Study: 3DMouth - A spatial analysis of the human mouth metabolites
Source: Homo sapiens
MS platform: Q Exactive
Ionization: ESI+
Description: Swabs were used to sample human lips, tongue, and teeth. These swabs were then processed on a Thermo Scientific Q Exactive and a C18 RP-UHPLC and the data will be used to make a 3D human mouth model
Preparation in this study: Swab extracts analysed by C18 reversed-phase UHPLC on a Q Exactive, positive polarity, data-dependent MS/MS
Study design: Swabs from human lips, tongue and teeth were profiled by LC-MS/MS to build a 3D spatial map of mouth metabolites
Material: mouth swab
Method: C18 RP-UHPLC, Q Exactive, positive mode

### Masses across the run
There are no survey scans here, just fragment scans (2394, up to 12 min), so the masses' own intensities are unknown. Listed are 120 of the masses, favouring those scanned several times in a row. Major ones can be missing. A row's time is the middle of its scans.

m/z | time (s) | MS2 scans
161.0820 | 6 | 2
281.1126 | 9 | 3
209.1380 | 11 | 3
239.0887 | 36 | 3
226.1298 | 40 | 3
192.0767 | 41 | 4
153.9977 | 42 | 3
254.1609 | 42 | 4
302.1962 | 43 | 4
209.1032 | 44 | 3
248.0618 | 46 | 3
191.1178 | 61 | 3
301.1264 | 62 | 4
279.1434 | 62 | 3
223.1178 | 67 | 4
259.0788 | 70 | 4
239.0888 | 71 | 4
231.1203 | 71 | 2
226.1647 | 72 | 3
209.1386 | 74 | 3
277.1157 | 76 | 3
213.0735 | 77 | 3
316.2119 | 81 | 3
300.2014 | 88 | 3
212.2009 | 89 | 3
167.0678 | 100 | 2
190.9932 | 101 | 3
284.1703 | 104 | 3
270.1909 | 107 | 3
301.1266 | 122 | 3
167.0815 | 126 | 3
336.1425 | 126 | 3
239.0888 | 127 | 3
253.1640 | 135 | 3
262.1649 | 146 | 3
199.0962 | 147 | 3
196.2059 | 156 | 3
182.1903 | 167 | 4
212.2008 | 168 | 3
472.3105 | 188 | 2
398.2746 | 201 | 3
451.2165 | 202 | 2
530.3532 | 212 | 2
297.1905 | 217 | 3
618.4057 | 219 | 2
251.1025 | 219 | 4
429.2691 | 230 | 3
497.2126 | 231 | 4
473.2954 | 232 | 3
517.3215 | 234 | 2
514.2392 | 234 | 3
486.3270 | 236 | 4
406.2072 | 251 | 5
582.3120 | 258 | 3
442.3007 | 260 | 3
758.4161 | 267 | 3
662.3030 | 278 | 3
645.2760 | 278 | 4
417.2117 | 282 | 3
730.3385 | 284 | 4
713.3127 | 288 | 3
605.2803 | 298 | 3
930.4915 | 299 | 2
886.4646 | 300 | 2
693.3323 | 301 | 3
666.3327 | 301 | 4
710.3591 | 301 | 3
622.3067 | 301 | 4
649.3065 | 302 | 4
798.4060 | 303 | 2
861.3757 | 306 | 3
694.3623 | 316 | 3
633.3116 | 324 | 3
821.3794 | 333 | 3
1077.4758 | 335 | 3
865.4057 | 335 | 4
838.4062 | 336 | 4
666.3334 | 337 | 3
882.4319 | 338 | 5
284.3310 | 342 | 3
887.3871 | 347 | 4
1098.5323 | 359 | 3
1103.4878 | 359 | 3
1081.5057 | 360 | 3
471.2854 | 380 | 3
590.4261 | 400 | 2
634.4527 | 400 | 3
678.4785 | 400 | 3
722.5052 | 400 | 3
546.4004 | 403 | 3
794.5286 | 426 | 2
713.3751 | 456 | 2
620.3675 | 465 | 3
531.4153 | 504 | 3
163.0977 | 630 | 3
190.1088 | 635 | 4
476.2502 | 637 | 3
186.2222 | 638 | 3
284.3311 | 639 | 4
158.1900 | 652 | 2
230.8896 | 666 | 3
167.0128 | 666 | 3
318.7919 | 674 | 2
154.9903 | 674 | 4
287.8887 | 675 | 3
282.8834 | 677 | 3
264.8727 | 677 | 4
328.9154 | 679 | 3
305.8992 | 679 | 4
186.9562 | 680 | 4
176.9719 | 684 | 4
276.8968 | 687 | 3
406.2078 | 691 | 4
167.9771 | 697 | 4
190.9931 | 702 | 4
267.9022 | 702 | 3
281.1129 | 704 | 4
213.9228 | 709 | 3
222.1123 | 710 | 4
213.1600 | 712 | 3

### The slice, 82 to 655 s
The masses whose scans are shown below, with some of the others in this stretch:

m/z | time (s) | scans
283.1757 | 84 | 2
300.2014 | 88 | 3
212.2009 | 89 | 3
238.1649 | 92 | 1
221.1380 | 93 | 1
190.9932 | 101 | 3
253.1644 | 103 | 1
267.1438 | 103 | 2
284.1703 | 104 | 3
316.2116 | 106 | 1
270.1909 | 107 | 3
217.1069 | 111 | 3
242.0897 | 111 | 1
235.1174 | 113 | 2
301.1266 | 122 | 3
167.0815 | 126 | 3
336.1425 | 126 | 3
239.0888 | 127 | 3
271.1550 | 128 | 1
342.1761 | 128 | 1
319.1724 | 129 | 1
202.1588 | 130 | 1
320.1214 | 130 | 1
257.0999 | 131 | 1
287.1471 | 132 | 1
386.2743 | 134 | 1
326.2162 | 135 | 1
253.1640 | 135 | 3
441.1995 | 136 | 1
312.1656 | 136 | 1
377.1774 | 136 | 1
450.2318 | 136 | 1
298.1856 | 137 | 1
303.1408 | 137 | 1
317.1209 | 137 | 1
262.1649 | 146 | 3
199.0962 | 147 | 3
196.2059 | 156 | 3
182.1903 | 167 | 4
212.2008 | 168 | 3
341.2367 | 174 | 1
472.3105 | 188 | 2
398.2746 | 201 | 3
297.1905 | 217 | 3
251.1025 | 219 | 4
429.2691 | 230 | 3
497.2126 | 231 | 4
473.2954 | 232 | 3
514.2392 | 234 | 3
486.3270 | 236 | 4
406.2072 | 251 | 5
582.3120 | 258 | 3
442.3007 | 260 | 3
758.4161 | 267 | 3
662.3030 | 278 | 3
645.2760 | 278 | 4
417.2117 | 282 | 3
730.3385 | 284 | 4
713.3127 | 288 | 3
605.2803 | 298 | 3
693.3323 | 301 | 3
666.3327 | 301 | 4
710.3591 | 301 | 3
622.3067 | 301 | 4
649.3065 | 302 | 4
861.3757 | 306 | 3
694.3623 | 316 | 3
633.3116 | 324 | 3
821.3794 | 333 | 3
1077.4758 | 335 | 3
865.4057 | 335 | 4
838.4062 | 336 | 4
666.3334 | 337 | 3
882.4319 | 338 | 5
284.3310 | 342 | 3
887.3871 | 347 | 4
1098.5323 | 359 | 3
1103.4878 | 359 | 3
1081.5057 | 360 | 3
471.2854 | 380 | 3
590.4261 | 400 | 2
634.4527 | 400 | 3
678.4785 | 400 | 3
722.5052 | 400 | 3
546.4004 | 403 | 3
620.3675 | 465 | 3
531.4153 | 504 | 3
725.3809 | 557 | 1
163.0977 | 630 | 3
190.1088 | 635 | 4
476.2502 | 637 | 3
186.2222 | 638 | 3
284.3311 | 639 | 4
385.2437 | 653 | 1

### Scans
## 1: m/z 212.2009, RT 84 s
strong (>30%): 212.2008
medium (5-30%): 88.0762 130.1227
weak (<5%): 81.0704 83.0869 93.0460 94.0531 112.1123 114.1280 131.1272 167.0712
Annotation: Assigned product ions: 130.1227 C7H16NO+, 114.1280 C7H16N+, 112.1123 C7H14N+, 88.0762 C4H10NO+, 83.0869 C6H11+, 81.0704 C6H9+. Ion C13H26NO+, likely [M+H]+ of C13H25NO; structure open.
Chance of each structure for C13H25NO [M+H]+: N-cyclohexyl-N,4-dimethylpentanamide, CC(C)CCC(=O)N(C)C1CCCCC1: 15% | something else: 85%

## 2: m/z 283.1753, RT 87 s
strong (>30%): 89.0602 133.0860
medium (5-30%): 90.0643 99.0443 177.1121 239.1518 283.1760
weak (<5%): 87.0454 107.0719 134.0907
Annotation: Assigned product ions: 239.1518 C10H23O6+, 177.1121 C8H17O4+, 89.0602 C4H9O2+, 87.0454 C4H7O2+. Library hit: Hexaethylene glycol; C12H26O7; [M+H]+; OCCOCCOCCOCCOCCOCCO. Belongs to Organooxygen compounds.

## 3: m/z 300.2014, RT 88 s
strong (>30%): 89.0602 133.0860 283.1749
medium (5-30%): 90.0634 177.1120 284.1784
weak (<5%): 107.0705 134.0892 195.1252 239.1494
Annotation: Appears at about the same time as scan 2, and the two masses fit one molecule, C12H26O7, as [M+H]+ there and [M+NH4]+ here. Fragment formulas: 283.1749 C12H27O7+, 89.0602 C4H9O2+. [M+NH4]+ of C12H26O7: Hexaethylene glycol, OCCOCCOCCOCCOCCOCCO. Likely class: Organooxygen compounds.
Chance of each structure for C12H26O7 [M+NH4]+: Hexaethylene glycol, OCCOCCOCCOCCOCCOCCO: 93% | something else: 7%

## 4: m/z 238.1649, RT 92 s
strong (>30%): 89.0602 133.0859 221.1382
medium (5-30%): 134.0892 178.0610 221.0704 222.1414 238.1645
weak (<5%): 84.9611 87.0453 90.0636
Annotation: Fragments: 221.1382 C10H21O5+, 89.0602 C4H9O2+. [M+NH4]+ of C10H20O5; best candidate, uncertain: 15-Crown-5, C1COCCOCCOCCOCCO1. Likely class: Organooxygen compounds.
Chance of each structure: 15-Crown-5, C1COCCOCCOCCOCCO1 as [M+NH4]+: 59% | 2-[2-[2-[2-(2-aminoethoxy)ethoxy]ethoxy]ethoxy]ethanol, NCCOCCOCCOCCOCCO as [M+H]+: 5% | something else: 36%

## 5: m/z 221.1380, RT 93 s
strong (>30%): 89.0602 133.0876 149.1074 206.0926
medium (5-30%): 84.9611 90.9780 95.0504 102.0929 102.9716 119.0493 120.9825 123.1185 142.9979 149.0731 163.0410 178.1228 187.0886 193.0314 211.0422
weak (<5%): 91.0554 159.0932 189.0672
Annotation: Comes out with scan 4, and together they fit one molecule, C10H20O5, as [M+NH4]+ there and [M+H]+ here. That would make the ion C10H21O5+.
Chance of each structure: 15-Crown-5, C1COCCOCCOCCOCCO1 as [M+H]+: 24% | pentaethylene glycol, OCCOCCOCCOCCOCCO as [M+H-H2O]+: 14% | 1,2,5,8,11-pentaoxacyclopentadecane, C1CCOOCCOCCOCCOC1 as [M+H]+: 3% | something else: 59%

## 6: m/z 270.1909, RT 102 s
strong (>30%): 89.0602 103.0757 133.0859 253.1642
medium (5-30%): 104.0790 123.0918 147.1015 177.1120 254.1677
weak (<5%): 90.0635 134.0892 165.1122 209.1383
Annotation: Fragment formulas: 103.0757 C5H11O2+, 89.0602 C4H9O2+. [M+NH4]+ of C11H24O6: 2,5,8,11,14-Pentaoxahexadecan-16-ol, COCCOCCOCCOCCOCCO. Likely class: Organooxygen compounds.
Chance of each structure for C11H24O6 [M+NH4]+: 2,5,8,11,14-Pentaoxahexadecan-16-ol, COCCOCCOCCOCCOCCO: 95% | something else: 5%

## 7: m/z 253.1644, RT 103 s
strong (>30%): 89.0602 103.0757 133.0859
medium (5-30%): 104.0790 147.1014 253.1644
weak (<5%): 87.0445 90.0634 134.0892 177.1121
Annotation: Comes out with scan 6, and the two masses fit one molecule, C11H24O6, as [M+NH4]+ there and [M+H]+ here. The ion is then C11H25O6+.

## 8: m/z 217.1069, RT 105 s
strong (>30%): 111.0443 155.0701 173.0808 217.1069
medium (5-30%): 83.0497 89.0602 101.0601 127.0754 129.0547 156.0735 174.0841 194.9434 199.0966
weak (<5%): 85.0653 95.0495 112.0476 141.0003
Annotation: Fragment formulas: 173.0808 C8H13O4+, 129.0547 C6H9O3+, 111.0443 C6H7O2+, 83.0497 C5H7O+. Composition C10H17O5+; not identified further.

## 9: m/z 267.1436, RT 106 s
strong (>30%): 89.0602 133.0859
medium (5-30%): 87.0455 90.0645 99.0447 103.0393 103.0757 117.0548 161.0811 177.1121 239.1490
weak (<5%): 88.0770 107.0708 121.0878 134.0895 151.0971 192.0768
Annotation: Fragments: 117.0548 C5H9O3+, 103.0757 C5H11O2+, 89.0602 C4H9O2+. Ion C11H23O7+, likely [M+H]+ of C11H22O7; structure open.
Chance of each structure for C11H22O7 [M+H]+: O=COCCOCCOCCOCCOCCO (in silico): 11% | something else: 89%

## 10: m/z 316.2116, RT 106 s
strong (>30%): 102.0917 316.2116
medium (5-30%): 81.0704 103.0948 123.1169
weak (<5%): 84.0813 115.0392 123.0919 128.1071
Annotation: Assigned product ions: 123.1169 C9H15+, 102.0917 C5H12NO+, 81.0704 C6H9+. Ion C16H30NO5+, likely [M+H]+ of C16H29NO5; structure open. Likely class: Fatty Acyls.
Chance of each structure for C16H29NO5 [M+H]+: COC(=O)CCC(=O)OCCN1C(C)(C)CC(O)CC1(C)C: 11% | CC1(C)CC(OC(=O)CCCC(=O)O)CC(C)(C)N1CCO (in silico): 3% | COC(=O)CCC(=O)OC1CC(C)(C)N(CCO)C(C)(C)C1 (in silico): 3% | something else: 83%

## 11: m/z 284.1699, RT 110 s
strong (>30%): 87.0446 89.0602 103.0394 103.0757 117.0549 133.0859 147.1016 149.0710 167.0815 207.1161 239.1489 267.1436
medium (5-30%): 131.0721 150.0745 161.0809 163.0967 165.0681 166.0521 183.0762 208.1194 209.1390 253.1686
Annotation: Elutes with scan 9, and the two masses fit one molecule, C11H22O7, as [M+H]+ there and [M+NH4]+ here. The ion is then C11H26NO7+.

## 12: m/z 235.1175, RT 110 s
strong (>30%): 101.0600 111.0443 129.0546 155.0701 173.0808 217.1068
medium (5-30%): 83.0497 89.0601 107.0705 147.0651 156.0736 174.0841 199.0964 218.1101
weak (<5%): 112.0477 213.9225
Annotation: Peaks explained: 217.1068 C10H17O5+, 173.0808 C8H13O4+. Ion C10H19O6+, likely [M+H]+ of C10H18O6; structure open. Likely class: Hydroxy acids and derivatives.
Chance of each structure for C10H18O6 [M+H]+: 6-[2-(2-hydroxyethoxy)ethoxy]-6-oxohexanoic acid, O=C(O)CCCCC(=O)OCCOCCO: 52% | bis(2-hydroxyethyl) hexanedioate, O=C(CCCCC(=O)OCCO)OCCO: 18% | something else: 30%

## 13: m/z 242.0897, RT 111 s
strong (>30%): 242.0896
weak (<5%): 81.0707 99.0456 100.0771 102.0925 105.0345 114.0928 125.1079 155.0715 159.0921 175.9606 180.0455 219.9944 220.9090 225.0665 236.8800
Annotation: Composition C11H13N3NaO2+; not identified further. Another ion of the same compound would help confirm this.

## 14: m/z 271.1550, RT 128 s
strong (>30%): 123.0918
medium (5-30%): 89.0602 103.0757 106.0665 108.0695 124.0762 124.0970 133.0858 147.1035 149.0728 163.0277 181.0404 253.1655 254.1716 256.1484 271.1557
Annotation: Fragment formulas: 149.0728 C8H9N2O+, 124.0762 C7H10NO+, 123.0918 C7H11N2+, 106.0665 C7H8N+. Ion formula probably C15H19N4O+.
Chance of each structure for C15H18N4O [M+H]+: 1,3-bis(5-amino-2-methylphenyl)urea, Cc1ccc(N)cc1NC(=O)Nc1cc(N)ccc1C: 23% | 1,3-bis(3-amino-4-methylphenyl)urea, Cc1ccc(NC(=O)Nc2ccc(C)c(N)c2)cc1N: 7% | something else: 70%

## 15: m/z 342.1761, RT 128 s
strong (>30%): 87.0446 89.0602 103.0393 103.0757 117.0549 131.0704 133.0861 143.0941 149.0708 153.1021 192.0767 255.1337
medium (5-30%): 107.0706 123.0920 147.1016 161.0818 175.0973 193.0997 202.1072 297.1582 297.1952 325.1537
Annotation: Ion formula probably C13H28NO9+. A better scan would help confirm this.

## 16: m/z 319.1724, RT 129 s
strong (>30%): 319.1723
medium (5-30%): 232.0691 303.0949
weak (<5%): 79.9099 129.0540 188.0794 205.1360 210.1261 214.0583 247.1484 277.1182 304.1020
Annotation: Composition C13H28NaO7+; not identified further. Another ion of the same compound would help confirm this.

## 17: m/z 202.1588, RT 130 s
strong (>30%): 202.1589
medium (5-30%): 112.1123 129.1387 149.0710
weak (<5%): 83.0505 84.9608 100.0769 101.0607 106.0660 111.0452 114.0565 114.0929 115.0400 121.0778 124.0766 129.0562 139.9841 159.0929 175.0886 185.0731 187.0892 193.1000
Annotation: By mass alone: 114.0565 C5H8NO2+, 112.1123 C7H14N+.

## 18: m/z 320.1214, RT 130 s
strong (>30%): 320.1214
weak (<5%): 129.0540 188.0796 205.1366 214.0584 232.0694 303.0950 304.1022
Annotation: Assigned ions: 303.0950 C13H16N2NaO5+, 232.0694 C9H11N3NaO3+, 214.0584 C9H9N3NaO2+, 188.0796 C8H11N3NaO+. Ion C13H19N3NaO5+, likely [M+Na]+ of C13H19N3O5; structure open.

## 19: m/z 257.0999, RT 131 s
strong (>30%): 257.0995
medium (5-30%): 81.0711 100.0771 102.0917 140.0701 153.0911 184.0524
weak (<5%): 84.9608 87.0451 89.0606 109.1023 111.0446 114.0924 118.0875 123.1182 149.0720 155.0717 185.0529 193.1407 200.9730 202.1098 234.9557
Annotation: Composition C10H18NaO6+; not identified further. Another ion of the same compound would help confirm this.

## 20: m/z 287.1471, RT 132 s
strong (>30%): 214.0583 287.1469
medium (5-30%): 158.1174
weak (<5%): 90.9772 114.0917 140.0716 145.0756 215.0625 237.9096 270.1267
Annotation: Ion formula probably C13H20N4NaO2+. Another ion of the same compound would help confirm this.

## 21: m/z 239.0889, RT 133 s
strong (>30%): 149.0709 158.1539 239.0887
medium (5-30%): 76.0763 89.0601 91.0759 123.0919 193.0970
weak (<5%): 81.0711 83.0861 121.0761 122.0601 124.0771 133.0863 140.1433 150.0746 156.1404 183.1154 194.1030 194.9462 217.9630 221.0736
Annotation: Ion formula probably C10H16NaO5+. Another ion of the same compound would help confirm this.

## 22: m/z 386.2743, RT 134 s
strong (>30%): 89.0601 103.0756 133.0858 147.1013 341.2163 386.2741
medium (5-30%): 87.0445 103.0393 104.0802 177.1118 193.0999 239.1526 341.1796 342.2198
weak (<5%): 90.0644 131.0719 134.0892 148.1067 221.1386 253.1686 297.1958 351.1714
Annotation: Assigned product ions: 341.2163 C15H33O8+, 147.1013 C7H15O3+, 103.0756 C5H11O2+, 89.0601 C4H9O2+. Ion formula probably C17H40NO8+.

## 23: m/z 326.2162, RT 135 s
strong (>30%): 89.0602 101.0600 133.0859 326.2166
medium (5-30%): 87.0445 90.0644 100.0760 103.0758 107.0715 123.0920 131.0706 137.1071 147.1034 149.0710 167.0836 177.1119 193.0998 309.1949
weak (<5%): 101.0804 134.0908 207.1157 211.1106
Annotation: Ion C14H32NO7+, likely [M+NH4]+ of C14H28O7; structure open. A better scan would help confirm this.
Chance of each structure for C14H28O7 [M+NH4]+: CCOC(=O)CCOCCOCCOCCOCCOC: 20% | something else: 80%

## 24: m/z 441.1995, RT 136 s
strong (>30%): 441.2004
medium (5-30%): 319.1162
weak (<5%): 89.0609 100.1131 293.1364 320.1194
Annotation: Ion C23H26N6NaO2+, likely [M+Na]+ of C23H26N6O2; structure open. Likely class: Benzene and substituted derivatives. Another ion of the same compound would help confirm this.

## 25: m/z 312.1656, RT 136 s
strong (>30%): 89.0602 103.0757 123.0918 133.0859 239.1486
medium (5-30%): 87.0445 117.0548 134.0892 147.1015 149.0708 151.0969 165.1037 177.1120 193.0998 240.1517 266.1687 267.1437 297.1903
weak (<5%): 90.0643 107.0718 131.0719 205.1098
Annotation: Ion formula probably C12H26NO8+. Another ion of the same compound would help confirm this.

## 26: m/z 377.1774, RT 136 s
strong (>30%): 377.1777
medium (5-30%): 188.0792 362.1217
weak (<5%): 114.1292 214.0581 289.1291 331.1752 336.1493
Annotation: Composition C15H30NaO9+; not identified further. Another ion of the same compound would help confirm this.

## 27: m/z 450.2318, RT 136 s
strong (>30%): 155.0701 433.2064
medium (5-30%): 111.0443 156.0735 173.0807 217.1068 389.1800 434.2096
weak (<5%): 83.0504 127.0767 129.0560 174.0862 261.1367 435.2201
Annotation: Assigned ions: 433.2064 C20H33O10+, 173.0807 C8H13O4+. [M+NH4]+ of C20H32O10, probably 1,4,7,14,17,20-hexaoxacyclohexacosane-8,13,21,26-tetrone, O=C1CCCCC(=O)OCCOCCOC(=O)CCCCC(=O)OCCOCCO1. Likely class: Carboxylic acids and derivatives.
Chance of each structure for C20H32O10 [M+NH4]+: 1,4,7,14,17,20-hexaoxacyclohexacosane-8,13,21,26-tetrone, O=C1CCCCC(=O)OCCOCCOC(=O)CCCCC(=O)OCCOCCO1: 74% | something else: 26%

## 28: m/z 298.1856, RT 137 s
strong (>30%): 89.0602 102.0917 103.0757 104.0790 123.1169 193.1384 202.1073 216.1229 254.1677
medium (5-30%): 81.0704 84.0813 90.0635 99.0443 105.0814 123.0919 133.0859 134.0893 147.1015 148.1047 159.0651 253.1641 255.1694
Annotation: Composition C12H28NO7+; not identified further. A better scan would help confirm this.

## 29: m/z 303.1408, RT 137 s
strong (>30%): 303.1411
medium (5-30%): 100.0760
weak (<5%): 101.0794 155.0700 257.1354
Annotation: Composition C12H24NaO7+; not identified further. Another ion of the same compound would help confirm this.

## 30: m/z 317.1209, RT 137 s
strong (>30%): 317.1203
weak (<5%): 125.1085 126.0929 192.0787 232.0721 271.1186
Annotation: Ion C12H22NaO8+, likely [M+Na]+ of C12H22O8; structure open. A better scan would help confirm this.
Chance of each structure for C12H22O8 [M+Na]+: O=C(O)CCOCCOCCOCCOCCC(=O)O: 30% | C=CC(=O)OCC(O)COCC(O)COCC(O)CO: 5% | something else: 65%

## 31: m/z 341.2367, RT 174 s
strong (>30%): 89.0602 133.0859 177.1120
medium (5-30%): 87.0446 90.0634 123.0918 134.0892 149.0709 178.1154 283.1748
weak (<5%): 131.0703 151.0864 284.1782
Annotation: By mass alone: 89.0602 C4H9O2+, 87.0446 C4H7O2+. Possible markers: 89.0602 (polyethylene glycol unit).

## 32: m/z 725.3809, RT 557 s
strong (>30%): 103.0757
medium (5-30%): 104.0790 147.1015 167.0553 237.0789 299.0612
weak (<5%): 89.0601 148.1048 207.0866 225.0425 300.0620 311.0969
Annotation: Not annotated.

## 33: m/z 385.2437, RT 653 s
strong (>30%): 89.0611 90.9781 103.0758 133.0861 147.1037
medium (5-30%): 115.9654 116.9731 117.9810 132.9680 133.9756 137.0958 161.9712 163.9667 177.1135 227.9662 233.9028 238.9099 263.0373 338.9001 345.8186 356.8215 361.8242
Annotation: Fragment formulas: 103.0758 C5H11O2+, 89.0611 C4H9O2+. [M+H]+ of C17H36O9; best candidate, uncertain: COCCOCCOCCOCCOCCOCCOCCOCCO.
Chance of each structure for C17H36O9 [M+H]+: COCCOCCOCCOCCOCCOCCOCCOCCO: 58% | something else: 42%

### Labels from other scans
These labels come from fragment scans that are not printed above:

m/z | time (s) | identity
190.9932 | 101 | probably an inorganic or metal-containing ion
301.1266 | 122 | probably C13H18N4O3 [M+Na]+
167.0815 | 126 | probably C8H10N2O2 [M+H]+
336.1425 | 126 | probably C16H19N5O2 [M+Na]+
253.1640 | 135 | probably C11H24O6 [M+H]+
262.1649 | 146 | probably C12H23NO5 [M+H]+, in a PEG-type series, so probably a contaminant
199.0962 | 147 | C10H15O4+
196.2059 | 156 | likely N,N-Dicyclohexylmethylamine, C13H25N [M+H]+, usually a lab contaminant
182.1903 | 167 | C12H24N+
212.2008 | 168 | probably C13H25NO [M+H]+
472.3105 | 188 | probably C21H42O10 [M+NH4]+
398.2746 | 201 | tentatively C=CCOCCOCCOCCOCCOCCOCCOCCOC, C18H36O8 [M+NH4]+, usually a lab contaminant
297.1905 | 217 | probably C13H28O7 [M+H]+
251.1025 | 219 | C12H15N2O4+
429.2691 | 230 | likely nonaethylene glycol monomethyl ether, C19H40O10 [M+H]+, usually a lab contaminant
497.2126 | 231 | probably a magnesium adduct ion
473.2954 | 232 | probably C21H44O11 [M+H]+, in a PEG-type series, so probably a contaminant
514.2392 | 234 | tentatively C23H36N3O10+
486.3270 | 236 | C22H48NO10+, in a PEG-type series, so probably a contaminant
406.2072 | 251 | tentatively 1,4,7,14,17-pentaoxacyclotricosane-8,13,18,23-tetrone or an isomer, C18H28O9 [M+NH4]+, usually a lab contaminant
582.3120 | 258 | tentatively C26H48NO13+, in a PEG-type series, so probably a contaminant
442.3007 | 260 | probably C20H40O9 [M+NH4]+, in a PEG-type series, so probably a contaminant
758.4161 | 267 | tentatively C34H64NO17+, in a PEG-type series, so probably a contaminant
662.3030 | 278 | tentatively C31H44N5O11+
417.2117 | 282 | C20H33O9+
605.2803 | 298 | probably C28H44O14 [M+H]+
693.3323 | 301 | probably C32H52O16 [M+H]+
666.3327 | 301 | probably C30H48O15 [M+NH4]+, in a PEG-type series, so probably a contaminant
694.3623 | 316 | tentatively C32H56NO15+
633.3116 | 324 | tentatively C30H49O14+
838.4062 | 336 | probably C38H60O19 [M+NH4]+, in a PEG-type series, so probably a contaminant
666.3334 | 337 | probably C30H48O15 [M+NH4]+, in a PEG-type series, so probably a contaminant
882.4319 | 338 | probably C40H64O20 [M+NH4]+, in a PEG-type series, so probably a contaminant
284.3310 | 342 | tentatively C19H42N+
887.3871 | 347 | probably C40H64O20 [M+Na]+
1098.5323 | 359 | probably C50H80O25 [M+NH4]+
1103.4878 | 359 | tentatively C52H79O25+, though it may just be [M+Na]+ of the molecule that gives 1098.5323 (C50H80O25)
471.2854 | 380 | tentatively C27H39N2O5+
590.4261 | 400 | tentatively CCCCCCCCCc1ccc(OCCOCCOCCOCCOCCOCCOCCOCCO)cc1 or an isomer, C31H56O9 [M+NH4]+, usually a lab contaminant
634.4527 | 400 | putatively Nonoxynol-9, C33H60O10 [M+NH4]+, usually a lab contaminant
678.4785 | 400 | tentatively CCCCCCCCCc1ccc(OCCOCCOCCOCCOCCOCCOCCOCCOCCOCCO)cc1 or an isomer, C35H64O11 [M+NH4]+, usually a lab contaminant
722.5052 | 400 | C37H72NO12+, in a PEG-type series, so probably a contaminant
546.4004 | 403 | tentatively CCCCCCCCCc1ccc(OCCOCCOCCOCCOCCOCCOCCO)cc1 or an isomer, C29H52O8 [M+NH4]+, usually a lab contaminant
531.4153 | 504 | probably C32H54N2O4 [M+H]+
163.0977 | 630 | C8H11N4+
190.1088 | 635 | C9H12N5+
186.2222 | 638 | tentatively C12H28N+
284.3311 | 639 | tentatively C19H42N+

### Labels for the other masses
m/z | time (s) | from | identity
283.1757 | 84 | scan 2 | putatively Hexaethylene glycol, C12H26O7 [M+H]+, usually a lab contaminant
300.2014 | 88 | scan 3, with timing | probably [M+NH4]+ of the molecule that gives 283.1757 (putatively Hexaethylene glycol), usually a lab contaminant
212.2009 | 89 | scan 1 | probably C13H25NO [M+H]+
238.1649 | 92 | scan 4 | tentatively 15-Crown-5, C10H20O5 [M+NH4]+, usually a lab contaminant
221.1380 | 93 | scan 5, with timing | probably [M+H]+ of the molecule that gives 238.1649 (tentatively 15-Crown-5), usually a lab contaminant
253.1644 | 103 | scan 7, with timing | probably [M+H]+ of the molecule that gives 270.1909 (2,5,8,11,14-Pentaoxahexadecan-16-ol), usually a lab contaminant
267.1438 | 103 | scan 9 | probably C11H22O7 [M+H]+
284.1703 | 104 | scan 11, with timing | probably [M+NH4]+ of the molecule that gives 267.1438 (C11H22O7)
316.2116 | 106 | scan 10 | probably C16H29NO5 [M+H]+
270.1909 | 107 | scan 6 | 2,5,8,11,14-Pentaoxahexadecan-16-ol, C11H24O6 [M+NH4]+, usually a lab contaminant
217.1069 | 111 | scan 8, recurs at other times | C10H17O5+ (perhaps background, or a peak's tail)
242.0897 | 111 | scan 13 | probably C11H13N3NaO2+
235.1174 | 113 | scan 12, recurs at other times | probably C10H18O6 [M+H]+ (perhaps background, or a peak's tail)
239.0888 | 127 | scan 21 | tentatively C10H16NaO5+
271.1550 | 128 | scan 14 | tentatively C15H19N4O+
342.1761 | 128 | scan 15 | tentatively C13H28NO9+
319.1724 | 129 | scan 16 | probably C13H28NaO7+
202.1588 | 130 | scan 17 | not assigned
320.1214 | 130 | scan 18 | probably C13H19N3O5 [M+Na]+
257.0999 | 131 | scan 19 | probably C10H18NaO6+
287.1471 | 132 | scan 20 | tentatively C13H20N4NaO2+
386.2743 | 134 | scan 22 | tentatively C17H40NO8+
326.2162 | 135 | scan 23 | probably C14H28O7 [M+NH4]+, in a PEG-type series, so probably a contaminant
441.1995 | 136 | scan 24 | probably C23H26N6O2 [M+Na]+
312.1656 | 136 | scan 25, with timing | probably [M+NH4]+ of the molecule that gives 317.1209 (C12H22O8)
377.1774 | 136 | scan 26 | probably C15H30NaO9+
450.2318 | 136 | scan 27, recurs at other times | likely 1,4,7,14,17,20-hexaoxacyclohexacosane-8,13,21,26-tetrone, C20H32O10 [M+NH4]+, usually a lab contaminant (perhaps background, or a peak's tail)
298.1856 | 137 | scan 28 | probably C12H28NO7+, in a PEG-type series, so probably a contaminant
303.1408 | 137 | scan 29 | probably C12H24NaO7+
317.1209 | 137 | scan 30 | probably C12H22O8 [M+Na]+
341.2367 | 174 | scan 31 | not assigned
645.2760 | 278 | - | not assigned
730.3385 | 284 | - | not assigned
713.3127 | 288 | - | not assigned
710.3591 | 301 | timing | probably [M+NH4]+ of the molecule that gives 693.3323 (C32H52O16)
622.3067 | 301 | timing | probably [M+NH4]+ of the molecule that gives 605.2803 (C28H44O14)
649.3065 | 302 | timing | probably [M+H]+ of the molecule that gives 666.3327 (C30H48O15), in a PEG-type series, so probably a contaminant
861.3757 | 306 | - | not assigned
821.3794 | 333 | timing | probably [M+H]+ of the molecule that gives 838.4062 (C38H60O19), in a PEG-type series, so probably a contaminant
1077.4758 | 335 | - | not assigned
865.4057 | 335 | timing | probably [M+H]+ of the molecule that gives 882.4319 (C40H64O20), in a PEG-type series, so probably a contaminant
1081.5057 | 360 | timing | probably [M+H]+ of the molecule that gives 1098.5323 (C50H80O25)
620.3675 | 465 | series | likely an ethoxylated polymer, one of a series with steps of C2H4O
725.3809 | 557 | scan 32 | not assigned
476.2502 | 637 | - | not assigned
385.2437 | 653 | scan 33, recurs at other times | tentatively COCCOCCOCCOCCOCCOCCOCCOCCO, C17H36O9 [M+H]+, usually a lab contaminant (perhaps background, or a peak's tail)

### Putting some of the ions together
- At 84 s, 2 masses probably come from one molecule, putatively Hexaethylene glycol (C12H26O7), usually a lab contaminant: 283.1757 [M+H]+ and 300.2014 [M+NH4]+.
- At 92 s, 2 masses probably come from one molecule, tentatively 15-Crown-5 (C10H20O5), usually a lab contaminant: 238.1649 [M+NH4]+ and 221.1380 [M+H]+.
- At 103 s, 2 masses probably come from one molecule, C11H22O7: 267.1438 [M+H]+ and 284.1703 [M+NH4]+.
- At 107 s, 2 masses probably come from one molecule, 2,5,8,11,14-Pentaoxahexadecan-16-ol (C11H24O6), usually a lab contaminant: 270.1909 [M+NH4]+ and 253.1644 [M+H]+.
- At 137 s, 2 masses probably come from one molecule, C12H22O8: 317.1209 [M+Na]+ and 312.1656 [M+NH4]+.
- At 298 s, 2 masses probably come from one molecule, C28H44O14: 605.2803 [M+H]+ and 622.3067 [M+NH4]+.
- At 301 s, 2 masses probably come from one molecule, C32H52O16: 693.3323 [M+H]+ and 710.3591 [M+NH4]+.
- At 301 s, 2 masses probably come from one molecule, C30H48O15, in a PEG-type series, so probably a contaminant: 666.3327 [M+NH4]+ and 649.3065 [M+H]+.
- At 336 s, 2 masses probably come from one molecule, C38H60O19, in a PEG-type series, so probably a contaminant: 838.4062 [M+NH4]+ and 821.3794 [M+H]+.
- At 338 s, 2 masses probably come from one molecule, C40H64O20, in a PEG-type series, so probably a contaminant: 882.4319 [M+NH4]+ and 865.4057 [M+H]+.
- At 359 s, 2 masses probably come from one molecule, C50H80O25: 1098.5323 [M+NH4]+ and 1081.5057 [M+H]+.